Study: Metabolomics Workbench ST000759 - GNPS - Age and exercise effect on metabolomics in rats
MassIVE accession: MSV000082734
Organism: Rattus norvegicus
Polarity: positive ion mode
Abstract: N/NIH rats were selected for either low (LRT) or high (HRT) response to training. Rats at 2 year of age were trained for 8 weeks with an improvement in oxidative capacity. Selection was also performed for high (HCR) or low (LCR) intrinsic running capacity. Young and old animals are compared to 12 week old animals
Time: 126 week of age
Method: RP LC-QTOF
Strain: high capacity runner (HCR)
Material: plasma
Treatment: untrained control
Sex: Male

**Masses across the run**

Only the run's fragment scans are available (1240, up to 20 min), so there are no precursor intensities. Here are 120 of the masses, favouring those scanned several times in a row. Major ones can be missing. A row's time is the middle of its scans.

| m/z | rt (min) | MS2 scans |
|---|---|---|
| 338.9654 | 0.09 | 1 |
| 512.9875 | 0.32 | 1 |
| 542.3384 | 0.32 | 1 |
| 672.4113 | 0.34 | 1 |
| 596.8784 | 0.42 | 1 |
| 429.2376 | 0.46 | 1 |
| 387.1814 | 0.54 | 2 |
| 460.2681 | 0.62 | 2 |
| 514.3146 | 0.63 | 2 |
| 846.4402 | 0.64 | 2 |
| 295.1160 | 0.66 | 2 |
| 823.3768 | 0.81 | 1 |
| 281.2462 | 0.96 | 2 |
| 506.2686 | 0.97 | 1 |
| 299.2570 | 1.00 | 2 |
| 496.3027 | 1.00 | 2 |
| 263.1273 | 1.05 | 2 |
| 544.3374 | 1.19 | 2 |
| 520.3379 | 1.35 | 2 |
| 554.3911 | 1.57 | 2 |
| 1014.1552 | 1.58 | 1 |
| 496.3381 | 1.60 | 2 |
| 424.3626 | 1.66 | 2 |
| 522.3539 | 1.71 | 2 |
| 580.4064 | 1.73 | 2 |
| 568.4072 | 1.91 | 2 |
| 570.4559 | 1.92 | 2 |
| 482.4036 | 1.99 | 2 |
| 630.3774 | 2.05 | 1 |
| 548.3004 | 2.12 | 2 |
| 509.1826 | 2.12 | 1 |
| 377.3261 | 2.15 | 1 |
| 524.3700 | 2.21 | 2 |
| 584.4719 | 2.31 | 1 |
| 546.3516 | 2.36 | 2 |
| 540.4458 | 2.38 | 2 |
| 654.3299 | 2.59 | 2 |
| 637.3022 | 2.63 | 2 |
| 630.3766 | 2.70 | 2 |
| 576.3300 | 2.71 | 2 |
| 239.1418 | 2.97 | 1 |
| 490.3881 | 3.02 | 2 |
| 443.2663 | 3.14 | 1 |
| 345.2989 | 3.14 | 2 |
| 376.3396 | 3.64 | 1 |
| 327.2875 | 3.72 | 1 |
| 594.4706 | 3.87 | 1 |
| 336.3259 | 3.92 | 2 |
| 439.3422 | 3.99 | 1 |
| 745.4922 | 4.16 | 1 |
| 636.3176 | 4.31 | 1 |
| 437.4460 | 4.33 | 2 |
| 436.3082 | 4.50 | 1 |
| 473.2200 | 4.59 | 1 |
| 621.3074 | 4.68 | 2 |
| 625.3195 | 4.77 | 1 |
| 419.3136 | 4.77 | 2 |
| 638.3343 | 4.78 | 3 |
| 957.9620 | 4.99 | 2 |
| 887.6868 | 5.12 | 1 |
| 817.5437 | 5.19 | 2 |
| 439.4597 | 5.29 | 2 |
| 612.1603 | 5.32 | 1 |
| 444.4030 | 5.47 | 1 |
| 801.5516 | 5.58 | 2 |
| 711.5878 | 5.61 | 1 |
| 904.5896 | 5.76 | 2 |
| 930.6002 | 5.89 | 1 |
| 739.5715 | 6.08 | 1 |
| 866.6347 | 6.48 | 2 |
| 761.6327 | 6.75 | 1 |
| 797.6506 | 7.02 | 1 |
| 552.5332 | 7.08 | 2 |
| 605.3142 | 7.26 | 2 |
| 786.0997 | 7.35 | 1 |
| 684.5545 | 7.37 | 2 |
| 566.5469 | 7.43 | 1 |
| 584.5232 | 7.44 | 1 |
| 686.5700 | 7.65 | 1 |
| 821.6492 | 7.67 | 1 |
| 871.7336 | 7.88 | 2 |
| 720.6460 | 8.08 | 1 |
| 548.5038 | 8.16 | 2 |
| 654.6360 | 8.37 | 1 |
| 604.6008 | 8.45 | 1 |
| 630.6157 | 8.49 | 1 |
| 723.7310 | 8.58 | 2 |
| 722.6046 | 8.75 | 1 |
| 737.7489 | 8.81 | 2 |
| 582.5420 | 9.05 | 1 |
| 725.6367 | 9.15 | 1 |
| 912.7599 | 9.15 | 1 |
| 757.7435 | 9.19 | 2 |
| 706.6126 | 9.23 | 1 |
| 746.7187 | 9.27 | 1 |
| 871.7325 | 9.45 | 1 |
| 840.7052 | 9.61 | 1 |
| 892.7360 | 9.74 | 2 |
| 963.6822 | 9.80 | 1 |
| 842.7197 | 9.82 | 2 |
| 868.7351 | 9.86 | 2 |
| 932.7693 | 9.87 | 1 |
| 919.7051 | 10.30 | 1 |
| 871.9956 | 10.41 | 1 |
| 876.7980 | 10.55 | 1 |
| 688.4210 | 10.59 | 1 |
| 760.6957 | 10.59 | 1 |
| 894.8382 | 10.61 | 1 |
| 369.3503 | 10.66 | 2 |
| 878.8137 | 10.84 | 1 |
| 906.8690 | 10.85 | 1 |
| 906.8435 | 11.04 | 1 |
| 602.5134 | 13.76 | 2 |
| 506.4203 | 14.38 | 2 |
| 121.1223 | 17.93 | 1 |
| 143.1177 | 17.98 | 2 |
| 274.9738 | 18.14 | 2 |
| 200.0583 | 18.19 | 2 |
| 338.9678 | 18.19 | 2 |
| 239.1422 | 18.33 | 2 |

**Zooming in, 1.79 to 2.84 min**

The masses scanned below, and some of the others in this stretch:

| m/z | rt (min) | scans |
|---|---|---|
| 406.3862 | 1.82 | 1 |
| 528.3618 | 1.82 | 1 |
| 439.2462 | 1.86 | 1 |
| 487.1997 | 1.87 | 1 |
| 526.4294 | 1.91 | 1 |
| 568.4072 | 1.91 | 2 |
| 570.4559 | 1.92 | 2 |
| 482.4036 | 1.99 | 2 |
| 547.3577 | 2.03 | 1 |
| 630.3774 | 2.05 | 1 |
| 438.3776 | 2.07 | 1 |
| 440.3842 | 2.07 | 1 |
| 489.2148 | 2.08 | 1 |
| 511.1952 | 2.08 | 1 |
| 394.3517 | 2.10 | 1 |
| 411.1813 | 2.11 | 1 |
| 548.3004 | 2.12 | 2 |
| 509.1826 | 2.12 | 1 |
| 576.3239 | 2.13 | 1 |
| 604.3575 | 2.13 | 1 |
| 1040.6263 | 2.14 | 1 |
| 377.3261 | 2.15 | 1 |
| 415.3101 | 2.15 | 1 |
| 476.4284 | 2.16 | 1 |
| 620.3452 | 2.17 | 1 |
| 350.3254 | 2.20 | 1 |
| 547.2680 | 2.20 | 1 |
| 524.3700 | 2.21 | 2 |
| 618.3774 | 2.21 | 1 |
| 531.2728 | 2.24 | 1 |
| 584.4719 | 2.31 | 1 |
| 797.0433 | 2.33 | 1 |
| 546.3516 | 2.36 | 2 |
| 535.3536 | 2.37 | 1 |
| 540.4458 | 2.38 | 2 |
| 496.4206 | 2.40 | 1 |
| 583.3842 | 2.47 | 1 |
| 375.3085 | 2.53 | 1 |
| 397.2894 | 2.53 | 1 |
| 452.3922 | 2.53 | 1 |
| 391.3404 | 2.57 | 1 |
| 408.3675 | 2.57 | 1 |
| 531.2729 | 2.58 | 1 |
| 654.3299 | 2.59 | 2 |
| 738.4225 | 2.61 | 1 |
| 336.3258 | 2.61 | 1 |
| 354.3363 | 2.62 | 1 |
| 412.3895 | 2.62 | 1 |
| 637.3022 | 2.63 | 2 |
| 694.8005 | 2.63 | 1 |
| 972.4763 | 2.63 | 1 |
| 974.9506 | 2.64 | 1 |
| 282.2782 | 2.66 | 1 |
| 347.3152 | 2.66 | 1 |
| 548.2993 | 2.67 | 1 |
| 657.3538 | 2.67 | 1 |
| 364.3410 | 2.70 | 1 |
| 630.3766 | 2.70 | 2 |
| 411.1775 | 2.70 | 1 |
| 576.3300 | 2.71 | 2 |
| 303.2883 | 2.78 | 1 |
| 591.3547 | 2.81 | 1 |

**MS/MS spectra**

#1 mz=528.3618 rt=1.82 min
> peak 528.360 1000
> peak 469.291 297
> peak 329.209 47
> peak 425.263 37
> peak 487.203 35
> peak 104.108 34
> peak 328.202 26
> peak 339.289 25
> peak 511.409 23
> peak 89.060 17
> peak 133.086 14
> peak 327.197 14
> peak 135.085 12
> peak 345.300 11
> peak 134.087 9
Losses from the precursor: C3H9N to 469.291. Small ions: 89.060 C4H9O2+.

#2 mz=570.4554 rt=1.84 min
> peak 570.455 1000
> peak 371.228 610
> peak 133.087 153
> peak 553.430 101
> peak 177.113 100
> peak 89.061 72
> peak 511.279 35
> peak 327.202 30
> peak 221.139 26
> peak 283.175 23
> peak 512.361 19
Likely formula C29H60O9 ([M+NH4]+, ion C29H64NO9+). Estimated probability 0.96.
Annotated peaks: 133.087 C6H13O3+ | 177.113 C8H17O4+ | 221.139 C10H21O5+ | 327.202 C14H31O8+ | 371.228 C16H35O9+ (loss of C13H29N) | 553.430 C29H61O9+ (loss of NH3) | 570.455 precursor
Chance of each structure for C29H60O9 [M+NH4]+: CCCCCCCCCCCC(C)OCCOCCOCCOCCOCCOCCOCCOCCO 0.23 | CCCCCCCCCCCCCOCCOCCOCCOCCOCCOCCOCCOCCO 0.06 | CCCCCCC(CCCCCC)OCCOCCOCCOCCOCCOCCOCCOCCO (in silico) 0.03 | not listed 0.68

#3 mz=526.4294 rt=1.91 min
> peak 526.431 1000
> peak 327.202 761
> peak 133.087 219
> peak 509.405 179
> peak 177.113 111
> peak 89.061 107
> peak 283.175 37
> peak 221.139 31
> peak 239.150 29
Likely formula C27H56O8 ([M+NH4]+, ion C27H60NO8+). Estimated probability 0.92. Likely class: Organooxygen compounds.
Annotated peaks: 283.175 C12H27O7+ | 327.202 C14H31O8+ (loss of C13H29N) | 509.405 C27H57O8+ (loss of NH3) | 526.431 precursor

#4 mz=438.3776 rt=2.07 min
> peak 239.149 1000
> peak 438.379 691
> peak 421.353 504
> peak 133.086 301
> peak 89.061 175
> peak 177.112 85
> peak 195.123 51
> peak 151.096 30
Likely formula C23H48O6 ([M+NH4]+, ion C23H52NO6+). Estimated probability 0.98. Likely class: Organooxygen compounds.
Annotated peaks: 195.123 C8H19O5+ | 239.149 C10H23O6+ (loss of C13H29N) | 421.353 C23H49O6+ (loss of NH3) | 438.379 precursor
Chance of each structure for C23H48O6 [M+NH4]+: 2-[2-[2-[2-(2-tridecoxyethoxy)ethoxy]ethoxy]ethoxy]ethanol, CCCCCCCCCCCCCOCCOCCOCCOCCOCCO 0.20 | CCCCCCCCCCCC(C)OCCOCCOCCOCCOCCO (in silico) 0.08 | CC(C)CC(C)CCCC(C)CCOCCOCCOCCOCCOCCO 0.03 | not listed 0.69

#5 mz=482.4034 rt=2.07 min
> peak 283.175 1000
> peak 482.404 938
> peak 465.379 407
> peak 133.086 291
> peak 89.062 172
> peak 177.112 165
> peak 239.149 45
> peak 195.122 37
Likely formula C25H52O7 ([M+NH4]+, ion C25H56NO7+). Estimated probability 0.94.
Annotated peaks: 239.149 C10H23O6+ | 283.175 C12H27O7+ (loss of C13H29N) | 465.379 C25H53O7+ (loss of NH3) | 482.404 precursor
Chance of each structure for C25H52O7 [M+NH4]+: CCCCCCCCCCCCCOCCOCCOCCOCCOCCOCCO 0.22 | CCCCCCCCCCCC(C)OCCOCCOCCOCCOCCOCCO (in silico) 0.10 | not listed 0.68

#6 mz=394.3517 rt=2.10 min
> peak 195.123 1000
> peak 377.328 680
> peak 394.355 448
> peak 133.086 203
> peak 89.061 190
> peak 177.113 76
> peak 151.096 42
Likely formula C21H44O5 ([M+NH4]+, ion C21H48NO5+). Estimated probability 0.95. Likely class: Organooxygen compounds.
Annotated peaks: 151.096 C6H15O4+ | 195.123 C8H19O5+ (loss of C13H29N) | 377.328 C21H45O5+ (loss of NH3) | 394.355 precursor
Chance of each structure for C21H44O5 [M+NH4]+: 2-[2-[2-(2-tridecoxyethoxy)ethoxy]ethoxy]ethanol, CCCCCCCCCCCCCOCCOCCOCCOCCO 0.26 | 2-[2-[2-[2-(11-methyldodecoxy)ethoxy]ethoxy]ethoxy]ethanol, CC(C)CCCCCCCCCCOCCOCCOCCOCCO 0.03 | not listed 0.71

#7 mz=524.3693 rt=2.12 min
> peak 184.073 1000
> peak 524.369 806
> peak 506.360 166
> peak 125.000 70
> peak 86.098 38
[M+H]+ of LPC 18:0, C26H54NO7P; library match, given at the level the spectrum supports.
Annotated peaks: 184.073 C5H15NO4P+ | 506.360 C26H53NO6P+ (loss of H2O) | 524.369 precursor

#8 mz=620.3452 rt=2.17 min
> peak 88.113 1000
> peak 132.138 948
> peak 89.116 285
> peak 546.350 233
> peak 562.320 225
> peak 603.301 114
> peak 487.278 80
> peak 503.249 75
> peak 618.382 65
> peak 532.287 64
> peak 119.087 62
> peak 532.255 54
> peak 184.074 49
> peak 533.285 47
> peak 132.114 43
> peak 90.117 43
Best formula C37H42FN7O as [M+H]+; not identified further.
Annotated peaks: 88.113 C5H14N+ | 119.087 C6H12FO+ | 132.114 C5H14N3O+ | 132.138 C7H18NO+ | 503.249 C34H32FN2O+ (loss of C3H11N5) | 532.255 C33H31FN5O+ (loss of C4H12N2) | 532.287 C34H35FN5+ (loss of C3H8N2O) | 533.285 C33H34FN6+ (loss of C4H9NO) | 562.320 C35H39FN6+•

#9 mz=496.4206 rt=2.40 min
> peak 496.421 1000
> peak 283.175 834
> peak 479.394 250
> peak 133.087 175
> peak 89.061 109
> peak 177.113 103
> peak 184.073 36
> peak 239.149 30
Likely formula C26H54O7 ([M+NH4]+, ion C26H58NO7+). Estimated probability 0.99.
Annotated peaks: 283.175 C12H27O7+ | 479.394 C26H55O7+ (loss of NH3) | 496.421 precursor

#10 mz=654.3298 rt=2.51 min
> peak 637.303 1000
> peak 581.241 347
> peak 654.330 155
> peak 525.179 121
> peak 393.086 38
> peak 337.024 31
Tentatively CC(C)(C)c1ccc(OP2(=O)OCC3(CO2)COP(=O)(Oc2ccc(C(C)(C)C)cc2C(C)(C)C)OC3)c(C(C)(C)C)c1 (C33H50O8P2, [M+NH4]+). Estimated probability 0.63.
Annotated peaks: 525.179 C25H35O8P2+ (loss of C8H19N) | 581.241 C29H43O8P2+ (loss of C4H11N) | 637.303 C33H51O8P2+ (loss of NH3) | 654.330 precursor
Chance of each structure for C33H50O8P2 [M+NH4]+: CC(C)(C)c1ccc(OP2(=O)OCC3(CO2)COP(=O)(Oc2ccc(C(C)(C)C)cc2C(C)(C)C)OC3)c(C(C)(C)C)c1 0.63 | not listed 0.37

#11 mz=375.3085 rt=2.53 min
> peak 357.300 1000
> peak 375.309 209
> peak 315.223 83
Likely formula C21H42O5 ([M+H]+, ion C21H43O5+). Estimated probability 0.99.
Annotated peaks: 357.300 C21H41O4+ (loss of H2O) | 375.309 precursor
Chance of each structure for C21H42O5 [M+H]+: [3-hydroxy-2,2-bis(hydroxymethyl)propyl] hexadecanoate, CCCCCCCCCCCCCCCC(=O)OCC(CO)(CO)CO 0.20 | not listed 0.80

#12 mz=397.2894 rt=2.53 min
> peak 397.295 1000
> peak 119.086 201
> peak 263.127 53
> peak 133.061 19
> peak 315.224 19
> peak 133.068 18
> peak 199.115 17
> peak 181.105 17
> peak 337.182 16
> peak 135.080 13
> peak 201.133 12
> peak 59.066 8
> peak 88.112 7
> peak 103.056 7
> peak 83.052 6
Comes out with scan 11, and together they fit one molecule, C21H42O5, as [M+H]+ there and [M+Na]+ here. The ion is then C21H42NaO5+.
Annotated peaks: 119.086 C9H11+ | 135.080 C9H11O+ | 397.295 precursor

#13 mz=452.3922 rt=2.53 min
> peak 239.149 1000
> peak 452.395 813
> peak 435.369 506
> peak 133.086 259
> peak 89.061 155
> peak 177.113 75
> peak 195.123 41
Likely formula C24H50O6 ([M+NH4]+, ion C24H54NO6+). Estimated probability 0.98.
Annotated peaks: 195.123 C8H19O5+ | 239.149 C10H23O6+ | 435.369 C24H51O6+ (loss of NH3) | 452.395 precursor
Chance of each structure for C24H50O6 [M+NH4]+: CCCCCCCCCCCCCCOCCOCCOCCOCCOCCO 0.43 | CCCCCCCCCCCCC(C)OCCOCCOCCOCCOCCO (in silico) 0.05 | not listed 0.52

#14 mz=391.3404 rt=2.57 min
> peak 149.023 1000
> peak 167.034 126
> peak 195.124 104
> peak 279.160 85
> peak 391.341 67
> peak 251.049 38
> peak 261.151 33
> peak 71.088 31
Ion formula C22H47O5+; adduct and structure open. Another ion of the same compound would help confirm this.

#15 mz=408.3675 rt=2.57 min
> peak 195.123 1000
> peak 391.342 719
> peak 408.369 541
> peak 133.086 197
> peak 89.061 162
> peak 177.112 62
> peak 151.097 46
Tentatively 2-[2-[2-(2-tetradecoxyethoxy)ethoxy]ethoxy]ethanol, CCCCCCCCCCCCCCOCCOCCOCCOCCO or a related isomer (C22H46O5, [M+NH4]+). Estimated probability 0.51.
Annotated peaks: 151.097 C6H15O4+ | 195.123 C8H19O5+ | 391.342 C22H47O5+ (loss of NH3) | 408.369 precursor

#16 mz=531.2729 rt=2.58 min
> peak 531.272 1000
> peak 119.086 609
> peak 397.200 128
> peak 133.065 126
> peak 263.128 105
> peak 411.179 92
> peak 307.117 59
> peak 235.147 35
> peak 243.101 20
Best ion formula, uncertain: C33H39O6+. Another ion of the same compound would help confirm this. Estimated probability 0.51.
Annotated peaks: 119.086 C9H11+ | 133.065 C9H9O+ | 235.147 C18H19+ | 263.128 C15H19O4+ | 307.117 C16H19O6+ | 397.200 C24H29O5+ (loss of C9H10O) | 411.179 C24H27O6+ (loss of C9H12) | 531.272 precursor

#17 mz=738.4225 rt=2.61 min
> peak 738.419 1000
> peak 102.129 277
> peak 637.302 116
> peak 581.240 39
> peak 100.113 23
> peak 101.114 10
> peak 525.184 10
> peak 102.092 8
Small ions: 102.129 C6H16N+, 100.113 C6H14N+.

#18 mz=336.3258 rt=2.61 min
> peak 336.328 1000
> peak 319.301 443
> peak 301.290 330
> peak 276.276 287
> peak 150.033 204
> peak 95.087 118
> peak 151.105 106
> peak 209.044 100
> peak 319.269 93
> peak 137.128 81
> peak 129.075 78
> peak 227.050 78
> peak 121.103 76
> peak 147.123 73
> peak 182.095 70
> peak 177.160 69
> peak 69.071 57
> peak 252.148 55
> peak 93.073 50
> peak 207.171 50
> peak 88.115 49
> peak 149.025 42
Best ion formula, uncertain: C22H42NO+.

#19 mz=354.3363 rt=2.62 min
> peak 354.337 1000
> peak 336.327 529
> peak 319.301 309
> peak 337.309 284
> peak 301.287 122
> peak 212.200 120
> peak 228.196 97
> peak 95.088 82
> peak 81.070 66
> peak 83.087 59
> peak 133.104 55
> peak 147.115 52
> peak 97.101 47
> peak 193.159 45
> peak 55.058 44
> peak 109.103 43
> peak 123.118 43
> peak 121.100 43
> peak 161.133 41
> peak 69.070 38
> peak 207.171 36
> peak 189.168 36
Ion formula C22H44NO2+; adduct and structure open. Estimated probability 1.00.
Annotated peaks: 69.070 C5H9+ | 81.070 C6H9+ | 97.101 C7H13+ | 123.118 C9H15+ | 161.133 C12H17+ | 193.159 C13H21O+ | 228.196 C13H26NO2+ (loss of C9H18) | 319.301 C22H39O+ (loss of H2O + NH3) | 336.327 C22H42NO+ (loss of H2O) | 337.309 C22H41O2+ (loss of NH3) | 354.337 precursor

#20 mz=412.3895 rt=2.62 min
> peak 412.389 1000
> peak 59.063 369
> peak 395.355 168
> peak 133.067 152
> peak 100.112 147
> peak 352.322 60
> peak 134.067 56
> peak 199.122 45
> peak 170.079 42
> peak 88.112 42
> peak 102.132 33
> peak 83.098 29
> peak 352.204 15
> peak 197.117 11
Small ions: 100.112 C6H14N+, 88.112 C5H14N+.

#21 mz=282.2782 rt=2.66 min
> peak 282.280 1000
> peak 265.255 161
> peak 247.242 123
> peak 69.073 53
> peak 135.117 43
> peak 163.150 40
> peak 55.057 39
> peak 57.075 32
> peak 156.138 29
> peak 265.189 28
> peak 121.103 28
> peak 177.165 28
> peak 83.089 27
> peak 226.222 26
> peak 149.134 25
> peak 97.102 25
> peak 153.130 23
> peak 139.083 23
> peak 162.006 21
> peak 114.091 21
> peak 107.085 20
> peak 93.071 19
Ion formula C18H36NO+; adduct and structure open.

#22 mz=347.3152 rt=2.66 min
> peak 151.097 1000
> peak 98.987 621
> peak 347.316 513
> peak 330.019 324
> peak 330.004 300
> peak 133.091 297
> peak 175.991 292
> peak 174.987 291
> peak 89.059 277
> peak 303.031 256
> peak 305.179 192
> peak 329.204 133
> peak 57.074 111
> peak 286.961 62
Likely formula C20H42O4 ([M+H]+, ion C20H43O4+).

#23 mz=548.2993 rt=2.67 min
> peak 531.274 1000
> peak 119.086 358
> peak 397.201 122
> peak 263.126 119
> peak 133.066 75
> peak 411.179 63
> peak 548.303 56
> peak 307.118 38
Likely formula C33H38O6 ([M+NH4]+, ion C33H42NO6+). Estimated probability 0.90.
Annotated peaks: 119.086 C9H11+ | 133.066 C9H9O+ | 397.201 C24H29O5+ (loss of C9H13NO) | 411.179 C24H27O6+ (loss of C9H15N) | 531.274 C33H39O6+ (loss of NH3) | 548.303 precursor

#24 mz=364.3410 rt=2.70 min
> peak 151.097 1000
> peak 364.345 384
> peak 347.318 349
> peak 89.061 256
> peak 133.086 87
Appears at about the same time as scan 22, and together they fit one molecule, C20H42O4, as [M+H]+ there and [M+NH4]+ here. [M+NH4]+ of C20H42O4; probably 2-[2-(2-tetradecoxyethoxy)ethoxy]ethanol, CCCCCCCCCCCCCCOCCOCCOCCO or a near isomer. Estimated probability 0.72. Likely class: Organooxygen compounds.
Annotated peaks: 151.097 C6H15O4+ | 347.318 C20H43O4+ (loss of NH3) | 364.345 precursor

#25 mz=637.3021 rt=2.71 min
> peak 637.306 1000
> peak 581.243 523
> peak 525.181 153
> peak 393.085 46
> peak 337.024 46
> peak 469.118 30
Appears at about the same time as scan 10, and together they fit one molecule, C33H50O8P2, as [M+NH4]+ there and [M+H]+ here. So this ion is probably C33H51O8P2+.
Annotated peaks: 337.024 C11H15O8P2+ | 393.085 C15H23O8P2+ | 469.118 C21H27O8P2+ (loss of C12H24) | 525.181 C25H35O8P2+ (loss of C8H16) | 581.243 C29H43O8P2+ (loss of C4H8) | 637.306 precursor

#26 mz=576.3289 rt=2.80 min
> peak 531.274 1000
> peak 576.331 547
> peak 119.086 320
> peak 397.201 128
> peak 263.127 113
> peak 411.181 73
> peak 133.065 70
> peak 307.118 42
Losses from the precursor: C2H7N to 531.274. Small ions: 119.086 C9H11+. Candidate ion formulas, none certain: C35H46NO6+ 0.30.

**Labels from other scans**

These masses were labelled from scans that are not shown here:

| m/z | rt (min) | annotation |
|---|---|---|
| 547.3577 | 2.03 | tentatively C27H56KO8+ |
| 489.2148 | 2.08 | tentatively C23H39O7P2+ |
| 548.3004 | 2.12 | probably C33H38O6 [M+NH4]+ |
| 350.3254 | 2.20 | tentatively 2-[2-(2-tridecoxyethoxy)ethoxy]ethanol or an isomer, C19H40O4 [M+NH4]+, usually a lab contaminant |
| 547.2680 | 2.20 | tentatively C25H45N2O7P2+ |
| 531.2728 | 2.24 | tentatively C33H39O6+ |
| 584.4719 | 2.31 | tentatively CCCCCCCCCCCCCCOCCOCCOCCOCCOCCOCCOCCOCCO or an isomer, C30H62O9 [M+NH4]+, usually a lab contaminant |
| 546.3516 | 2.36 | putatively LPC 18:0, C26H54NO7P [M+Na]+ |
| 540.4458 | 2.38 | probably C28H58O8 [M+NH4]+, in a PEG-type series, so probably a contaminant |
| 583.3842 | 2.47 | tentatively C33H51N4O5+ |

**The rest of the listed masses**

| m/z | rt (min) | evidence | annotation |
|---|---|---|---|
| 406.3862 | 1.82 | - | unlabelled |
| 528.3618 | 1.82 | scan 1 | unlabelled |
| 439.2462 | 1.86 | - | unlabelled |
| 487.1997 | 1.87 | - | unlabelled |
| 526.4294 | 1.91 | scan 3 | probably C27H56O8 [M+NH4]+, in a PEG-type series, so probably a contaminant |
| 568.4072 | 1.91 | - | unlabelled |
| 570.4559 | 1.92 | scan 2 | probably C29H60O9 [M+NH4]+, in a PEG-type series, so probably a contaminant |
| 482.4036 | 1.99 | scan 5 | probably C25H52O7 [M+NH4]+, in a PEG-type series, so probably a contaminant |
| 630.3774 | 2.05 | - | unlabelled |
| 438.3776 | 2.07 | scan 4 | probably C23H48O6 [M+NH4]+, in a PEG-type series, so probably a contaminant |
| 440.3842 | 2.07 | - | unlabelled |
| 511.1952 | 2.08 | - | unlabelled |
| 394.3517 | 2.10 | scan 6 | probably C21H44O5 [M+NH4]+, in a PEG-type series, so probably a contaminant |
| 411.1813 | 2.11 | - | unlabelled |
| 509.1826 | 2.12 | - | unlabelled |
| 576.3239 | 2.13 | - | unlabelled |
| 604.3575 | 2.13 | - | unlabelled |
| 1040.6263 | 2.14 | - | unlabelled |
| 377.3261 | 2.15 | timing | probably [M+H]+ of the molecule that gives 394.3517 (C21H44O5), in a PEG-type series, so probably a contaminant |
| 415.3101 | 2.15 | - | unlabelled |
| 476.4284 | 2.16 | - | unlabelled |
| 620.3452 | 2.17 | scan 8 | probably C37H42FN7O [M+H]+ |
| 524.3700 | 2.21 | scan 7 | putatively LPC 18:0, C26H54NO7P [M+H]+ |
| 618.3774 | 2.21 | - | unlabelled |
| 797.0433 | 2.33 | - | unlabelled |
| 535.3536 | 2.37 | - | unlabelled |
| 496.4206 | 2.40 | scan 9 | probably C26H54O7 [M+NH4]+, in a PEG-type series, so probably a contaminant |
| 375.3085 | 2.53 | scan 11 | probably C21H42O5 [M+H]+ |
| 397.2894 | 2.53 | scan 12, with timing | probably [M+Na]+ of the molecule that gives 375.3085 (C21H42O5) |
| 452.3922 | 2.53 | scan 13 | probably C24H50O6 [M+NH4]+, in a PEG-type series, so probably a contaminant |
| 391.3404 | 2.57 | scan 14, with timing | probably [M+H]+ of the molecule that gives 408.3675 (C22H46O5), usually a lab contaminant |
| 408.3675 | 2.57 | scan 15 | tentatively 2-[2-[2-(2-tetradecoxyethoxy)ethoxy]ethoxy]ethanol or an isomer, C22H46O5 [M+NH4]+, usually a lab contaminant |
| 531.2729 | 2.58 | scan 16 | tentatively C33H39O6+ |
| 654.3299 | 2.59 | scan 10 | tentatively CC(C)(C)c1ccc(OP2(=O)OCC3(CO2)COP(=O)(Oc2ccc(C(C)(C)C)cc2C(C)(C)C)OC3)c(C(C)(C)C)c1, C33H50O8P2 [M+NH4]+, usually a lab contaminant |
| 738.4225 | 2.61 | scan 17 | unlabelled |
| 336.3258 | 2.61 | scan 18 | tentatively C22H42NO+ |
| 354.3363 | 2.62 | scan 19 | C22H44NO2+ |
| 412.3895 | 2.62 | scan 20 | unlabelled |
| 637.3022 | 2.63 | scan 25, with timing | probably [M+H]+ of the molecule that gives 654.3299 (C33H50O8P2), usually a lab contaminant |
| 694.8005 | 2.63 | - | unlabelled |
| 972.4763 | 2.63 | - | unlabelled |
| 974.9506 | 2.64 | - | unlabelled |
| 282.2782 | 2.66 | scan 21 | probably C18H36NO+ |
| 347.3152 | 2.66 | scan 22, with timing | probably [M+H]+ of the molecule that gives 364.3410 (likely 2-[2-(2-tetradecoxyethoxy)ethoxy]ethanol or an isomer), usually a lab contaminant |
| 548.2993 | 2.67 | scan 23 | probably C33H38O6 [M+NH4]+ |
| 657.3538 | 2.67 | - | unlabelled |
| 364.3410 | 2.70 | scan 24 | likely 2-[2-(2-tetradecoxyethoxy)ethoxy]ethanol or an isomer, C20H42O4 [M+NH4]+, usually a lab contaminant |
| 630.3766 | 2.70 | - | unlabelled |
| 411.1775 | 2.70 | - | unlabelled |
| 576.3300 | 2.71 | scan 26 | unlabelled |
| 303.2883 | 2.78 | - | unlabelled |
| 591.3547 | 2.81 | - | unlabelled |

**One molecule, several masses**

- At 2.10 min, 2 masses probably come from one molecule, C21H44O5, in a PEG-type series, so probably a contaminant: 394.3517 [M+NH4]+ and 377.3261 [M+H]+.
- At 2.53 min, 2 masses probably come from one molecule, C21H42O5: 375.3085 [M+H]+ and 397.2894 [M+Na]+.
- At 2.57 min, 2 masses probably come from one molecule, tentatively 2-[2-[2-(2-tetradecoxyethoxy)ethoxy]ethoxy]ethanol or an isomer (C22H46O5), usually a lab contaminant: 408.3675 [M+NH4]+ and 391.3404 [M+H]+.
- At 2.59 min, 2 masses probably come from one molecule, tentatively CC(C)(C)c1ccc(OP2(=O)OCC3(CO2)COP(=O)(Oc2ccc(C(C)(C)C)cc2C(C)(C)C)OC3)c(C(C)(C)C)c1 (C33H50O8P2), usually a lab contaminant: 654.3299 [M+NH4]+ and 637.3022 [M+H]+.
- At 2.70 min, 2 masses probably come from one molecule, likely 2-[2-(2-tetradecoxyethoxy)ethoxy]ethanol or an isomer (C20H42O4), usually a lab contaminant: 364.3410 [M+NH4]+ and 347.3152 [M+H]+.